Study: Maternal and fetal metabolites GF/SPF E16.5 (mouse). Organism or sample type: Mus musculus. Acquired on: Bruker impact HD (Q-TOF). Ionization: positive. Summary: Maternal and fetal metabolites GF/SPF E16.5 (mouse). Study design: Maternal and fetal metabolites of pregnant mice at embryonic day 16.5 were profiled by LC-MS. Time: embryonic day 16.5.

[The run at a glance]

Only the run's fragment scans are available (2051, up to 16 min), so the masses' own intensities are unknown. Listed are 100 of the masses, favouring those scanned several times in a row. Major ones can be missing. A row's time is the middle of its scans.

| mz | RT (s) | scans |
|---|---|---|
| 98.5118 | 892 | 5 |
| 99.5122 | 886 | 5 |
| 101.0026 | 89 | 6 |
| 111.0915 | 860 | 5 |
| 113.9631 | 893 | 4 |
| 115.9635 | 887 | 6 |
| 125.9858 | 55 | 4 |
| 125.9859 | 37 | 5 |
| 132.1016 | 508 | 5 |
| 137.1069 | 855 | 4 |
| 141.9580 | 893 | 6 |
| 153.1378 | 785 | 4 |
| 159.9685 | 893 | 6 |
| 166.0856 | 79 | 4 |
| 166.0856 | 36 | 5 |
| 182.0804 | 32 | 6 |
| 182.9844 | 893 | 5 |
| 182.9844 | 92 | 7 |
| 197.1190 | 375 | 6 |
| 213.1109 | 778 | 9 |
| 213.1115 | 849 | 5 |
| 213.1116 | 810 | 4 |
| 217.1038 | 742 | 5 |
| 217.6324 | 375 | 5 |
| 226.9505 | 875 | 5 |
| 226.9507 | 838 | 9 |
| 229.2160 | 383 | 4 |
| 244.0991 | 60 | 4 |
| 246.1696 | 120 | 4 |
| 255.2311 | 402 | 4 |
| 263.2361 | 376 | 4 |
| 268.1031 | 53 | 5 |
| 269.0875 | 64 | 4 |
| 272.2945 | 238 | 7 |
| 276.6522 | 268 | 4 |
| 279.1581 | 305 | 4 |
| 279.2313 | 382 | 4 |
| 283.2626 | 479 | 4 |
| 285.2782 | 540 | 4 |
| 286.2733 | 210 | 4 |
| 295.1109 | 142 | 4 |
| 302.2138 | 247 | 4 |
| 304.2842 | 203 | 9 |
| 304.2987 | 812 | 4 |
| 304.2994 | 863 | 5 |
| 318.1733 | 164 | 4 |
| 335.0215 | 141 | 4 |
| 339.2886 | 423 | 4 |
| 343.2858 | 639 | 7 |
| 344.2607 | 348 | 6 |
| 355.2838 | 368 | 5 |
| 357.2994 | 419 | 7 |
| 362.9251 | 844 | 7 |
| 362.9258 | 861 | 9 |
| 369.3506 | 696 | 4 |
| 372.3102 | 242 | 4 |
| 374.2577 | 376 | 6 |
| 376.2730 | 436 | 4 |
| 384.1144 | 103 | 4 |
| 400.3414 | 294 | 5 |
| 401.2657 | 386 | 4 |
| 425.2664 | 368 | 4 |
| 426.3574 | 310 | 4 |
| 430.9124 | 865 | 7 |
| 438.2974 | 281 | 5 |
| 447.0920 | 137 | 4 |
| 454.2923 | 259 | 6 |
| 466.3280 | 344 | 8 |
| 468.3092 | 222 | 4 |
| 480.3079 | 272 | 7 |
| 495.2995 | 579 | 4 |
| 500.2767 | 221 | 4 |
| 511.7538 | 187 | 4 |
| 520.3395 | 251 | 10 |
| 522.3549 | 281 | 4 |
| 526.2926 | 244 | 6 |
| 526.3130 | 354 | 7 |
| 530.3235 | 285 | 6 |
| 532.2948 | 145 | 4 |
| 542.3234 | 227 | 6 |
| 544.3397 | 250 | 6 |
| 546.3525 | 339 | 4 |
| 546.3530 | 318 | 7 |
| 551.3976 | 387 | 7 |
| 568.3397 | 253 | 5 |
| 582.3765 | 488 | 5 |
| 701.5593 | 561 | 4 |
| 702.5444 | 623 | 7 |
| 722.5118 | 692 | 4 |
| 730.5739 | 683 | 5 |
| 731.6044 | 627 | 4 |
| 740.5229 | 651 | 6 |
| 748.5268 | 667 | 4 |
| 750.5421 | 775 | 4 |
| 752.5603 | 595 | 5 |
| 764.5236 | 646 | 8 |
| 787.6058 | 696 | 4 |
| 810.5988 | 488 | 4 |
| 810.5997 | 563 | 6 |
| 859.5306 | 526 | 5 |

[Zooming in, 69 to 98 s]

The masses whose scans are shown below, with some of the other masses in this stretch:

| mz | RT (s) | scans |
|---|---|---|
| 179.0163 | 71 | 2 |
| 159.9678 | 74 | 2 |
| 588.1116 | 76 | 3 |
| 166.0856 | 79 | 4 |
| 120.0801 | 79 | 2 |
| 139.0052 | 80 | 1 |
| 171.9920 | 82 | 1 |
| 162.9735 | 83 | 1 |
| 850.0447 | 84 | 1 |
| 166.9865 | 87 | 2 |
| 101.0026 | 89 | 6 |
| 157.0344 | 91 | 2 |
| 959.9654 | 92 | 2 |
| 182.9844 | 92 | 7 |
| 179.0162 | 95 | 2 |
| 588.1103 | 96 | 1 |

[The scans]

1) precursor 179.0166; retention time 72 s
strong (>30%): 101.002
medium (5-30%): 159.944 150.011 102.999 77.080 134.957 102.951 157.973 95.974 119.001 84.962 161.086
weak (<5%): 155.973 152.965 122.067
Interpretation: Tentative composition C4H12NaO2S2+. This spectrum alone may not be enough to confirm it. Confidence 0.59.
Peak formulas, by exact mass:
- 101.002 C2H6NaOS+

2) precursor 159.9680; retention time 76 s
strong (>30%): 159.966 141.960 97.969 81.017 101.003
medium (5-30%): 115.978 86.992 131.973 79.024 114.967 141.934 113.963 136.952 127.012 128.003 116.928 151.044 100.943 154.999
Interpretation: Likely inorganic or metal-containing ion. This scan alone may not settle the call. Confidence 0.64.

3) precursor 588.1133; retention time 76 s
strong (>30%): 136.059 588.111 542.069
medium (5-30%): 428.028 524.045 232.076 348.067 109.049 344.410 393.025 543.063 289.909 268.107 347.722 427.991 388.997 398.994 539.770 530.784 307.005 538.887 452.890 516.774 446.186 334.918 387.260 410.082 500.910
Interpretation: Tentatively CCOC1OC(COP(=O)(O)OP(=O)(O)OCC2OC(n3cnc4c(N)ncnc43)C(O)C2O)C(O)C1O or a related isomer (C17H27N5O14P2, [M+H]+). This scan alone may not settle the call. Confidence 0.54.
Peak formulas, by exact mass:
- 109.049 C3H9O4+
- 136.059 C4H10NO4+
- 289.909 C3H2NO11P2+
- 334.918 C5H5O13P2+
- 427.991 C15H12NO10P2+
- 524.045 C16H20N3O13P2+
- 542.069 C15H22N5O13P2+
- 543.063 C16H23N3O14P2+•
- 588.111 C17H28N5O14P2+ (precursor)

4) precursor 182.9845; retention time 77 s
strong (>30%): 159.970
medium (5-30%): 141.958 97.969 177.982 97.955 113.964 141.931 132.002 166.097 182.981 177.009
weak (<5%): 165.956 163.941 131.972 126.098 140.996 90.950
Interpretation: Likely inorganic or metal-containing ion. Confidence 0.80.

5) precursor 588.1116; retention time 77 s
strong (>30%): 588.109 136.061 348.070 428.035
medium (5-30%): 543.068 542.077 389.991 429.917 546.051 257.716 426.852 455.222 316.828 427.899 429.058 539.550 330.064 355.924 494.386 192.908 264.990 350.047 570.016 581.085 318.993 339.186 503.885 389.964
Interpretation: Composition C17H28N5O14P2+; not identified further. This scan alone may not settle the call.

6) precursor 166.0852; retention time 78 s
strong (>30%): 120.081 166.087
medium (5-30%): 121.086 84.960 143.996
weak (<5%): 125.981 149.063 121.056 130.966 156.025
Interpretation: Tentative composition C9H12NO2+. This scan alone may not settle the call. Confidence 0.78.
Possible structures (probability):
- Cinnamic acid, O=C(O)C=Cc1ccccc1 as [M+NH4]+ (21%)
- Phenylalanine, NC(Cc1ccccc1)C(=O)O as [M+H]+ (5%)
- other (74%)
Peak formulas, by exact mass:
- 120.081 C8H10N+
- 166.087 C9H12NO2+ (precursor)

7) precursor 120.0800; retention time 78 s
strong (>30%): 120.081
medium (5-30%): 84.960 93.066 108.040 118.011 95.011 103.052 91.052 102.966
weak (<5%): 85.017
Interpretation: Tentative composition C8H10N+.

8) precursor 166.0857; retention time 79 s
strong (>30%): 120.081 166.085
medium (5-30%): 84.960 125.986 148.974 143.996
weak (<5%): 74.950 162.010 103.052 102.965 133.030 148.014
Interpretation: [M+H]+ of C9H11NO2; best candidate, uncertain: Phenylalanine, NC(Cc1ccccc1)C(=O)O. This scan alone may not settle the call. Confidence 0.64.
Possible structures for C9H11NO2 [M+H]+ (probability):
- Phenylalanine, NC(Cc1ccccc1)C(=O)O (64%)
- other (36%)
Peak formulas, by exact mass:
- 120.081 C8H10N+
- 166.085 C9H12NO2+ (precursor)

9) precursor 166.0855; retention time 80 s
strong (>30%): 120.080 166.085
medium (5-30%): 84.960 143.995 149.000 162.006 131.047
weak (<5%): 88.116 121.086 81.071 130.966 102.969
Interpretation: Tentative composition C9H12NO2+. This spectrum alone may not be enough to confirm it. Confidence 0.59.
Peak formulas, by exact mass:
- 120.080 C8H10N+
- 131.047 C9H7O+
- 166.085 C9H12NO2+ (precursor)

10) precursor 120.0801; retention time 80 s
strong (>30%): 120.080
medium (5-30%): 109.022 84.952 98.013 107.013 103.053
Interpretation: Tentative composition C8H10N+. This scan alone may not settle the call.

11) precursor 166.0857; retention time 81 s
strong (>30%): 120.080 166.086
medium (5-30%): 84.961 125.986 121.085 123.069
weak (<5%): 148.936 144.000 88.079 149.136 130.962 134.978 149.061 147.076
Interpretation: Tentative composition C9H12NO2+. This spectrum alone may not be enough to confirm it. Confidence 0.60.
Possible structures for C9H11NO2 [M+H]+ (probability):
- Phenylalanine, NC(Cc1ccccc1)C(=O)O (49%)
- other (51%)
Peak formulas, by exact mass:
- 120.080 C8H10N+
- 166.086 C9H12NO2+ (precursor)

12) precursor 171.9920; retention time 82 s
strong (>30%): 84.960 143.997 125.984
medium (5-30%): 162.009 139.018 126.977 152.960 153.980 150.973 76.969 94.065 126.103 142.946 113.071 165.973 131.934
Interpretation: Neutral losses: H2O to 153.980, CO to 143.997. Formula: undetermined. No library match.

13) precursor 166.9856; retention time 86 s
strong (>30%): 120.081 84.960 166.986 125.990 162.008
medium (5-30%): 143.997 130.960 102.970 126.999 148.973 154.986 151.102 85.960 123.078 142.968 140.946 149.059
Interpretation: Likely inorganic or metal-containing ion. Confidence 0.80.

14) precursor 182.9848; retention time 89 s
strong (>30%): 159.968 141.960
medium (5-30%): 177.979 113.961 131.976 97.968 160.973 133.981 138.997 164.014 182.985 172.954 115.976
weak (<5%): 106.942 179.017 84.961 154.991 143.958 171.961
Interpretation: Likely inorganic or metal-containing ion. Confidence 0.80.

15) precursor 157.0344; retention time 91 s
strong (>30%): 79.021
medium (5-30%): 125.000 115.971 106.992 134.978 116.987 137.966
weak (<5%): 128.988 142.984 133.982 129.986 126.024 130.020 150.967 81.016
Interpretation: Composition C4H13O2S2+; not identified further. Confidence 0.98.
Peak formulas, by exact mass:
- 79.021 C2H7OS+

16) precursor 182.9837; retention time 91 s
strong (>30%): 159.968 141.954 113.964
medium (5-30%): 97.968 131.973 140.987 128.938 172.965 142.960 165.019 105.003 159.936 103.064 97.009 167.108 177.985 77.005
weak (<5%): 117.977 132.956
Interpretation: Likely inorganic or metal-containing ion. Confidence 0.80.

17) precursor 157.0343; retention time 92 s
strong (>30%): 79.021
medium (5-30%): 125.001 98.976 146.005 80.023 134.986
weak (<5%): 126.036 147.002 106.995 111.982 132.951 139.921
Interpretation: Composition C4H13O2S2+; not identified further. Confidence 0.98.
Peak formulas, by exact mass:
- 79.021 C2H7OS+

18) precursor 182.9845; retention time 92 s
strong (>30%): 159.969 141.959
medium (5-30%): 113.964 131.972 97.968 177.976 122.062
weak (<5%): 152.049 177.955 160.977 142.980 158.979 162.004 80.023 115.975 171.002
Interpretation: Likely inorganic or metal-containing ion. Confidence 0.80.

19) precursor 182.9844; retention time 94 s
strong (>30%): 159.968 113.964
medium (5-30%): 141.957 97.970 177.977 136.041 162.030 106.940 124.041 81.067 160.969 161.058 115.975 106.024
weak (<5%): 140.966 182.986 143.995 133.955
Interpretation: Likely inorganic or metal-containing ion. Confidence 0.80.

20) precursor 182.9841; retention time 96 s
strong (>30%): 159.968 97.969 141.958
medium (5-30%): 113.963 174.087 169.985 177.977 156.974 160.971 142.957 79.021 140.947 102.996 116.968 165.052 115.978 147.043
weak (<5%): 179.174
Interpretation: Likely inorganic or metal-containing ion. Confidence 0.80.

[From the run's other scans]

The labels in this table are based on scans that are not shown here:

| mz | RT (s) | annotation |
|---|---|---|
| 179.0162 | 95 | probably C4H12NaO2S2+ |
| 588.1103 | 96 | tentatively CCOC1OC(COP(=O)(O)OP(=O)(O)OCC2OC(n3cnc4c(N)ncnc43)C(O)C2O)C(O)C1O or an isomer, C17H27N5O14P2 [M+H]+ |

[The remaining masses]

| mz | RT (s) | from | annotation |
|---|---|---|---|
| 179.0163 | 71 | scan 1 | tentatively C4H12NaO2S2+ |
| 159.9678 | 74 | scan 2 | probably an inorganic or metal-containing ion |
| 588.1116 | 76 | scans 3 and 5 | tentatively CCOC1OC(COP(=O)(O)OP(=O)(O)OCC2OC(n3cnc4c(N)ncnc43)C(O)C2O)C(O)C1O or an isomer, C17H27N5O14P2 [M+H]+ |
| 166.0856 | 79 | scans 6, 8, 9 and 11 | tentatively Phenylalanine, C9H11NO2 [M+H]+ |
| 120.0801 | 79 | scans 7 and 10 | tentatively C8H10N+ |
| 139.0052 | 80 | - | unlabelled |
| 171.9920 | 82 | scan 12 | unlabelled |
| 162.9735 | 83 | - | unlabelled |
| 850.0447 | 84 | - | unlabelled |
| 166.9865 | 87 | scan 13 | probably an inorganic or metal-containing ion |
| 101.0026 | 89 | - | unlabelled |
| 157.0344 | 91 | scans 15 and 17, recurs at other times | C4H13O2S2+ (perhaps background, or a peak's tail) |
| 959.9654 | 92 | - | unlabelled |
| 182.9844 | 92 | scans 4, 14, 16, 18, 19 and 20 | probably an inorganic or metal-containing ion |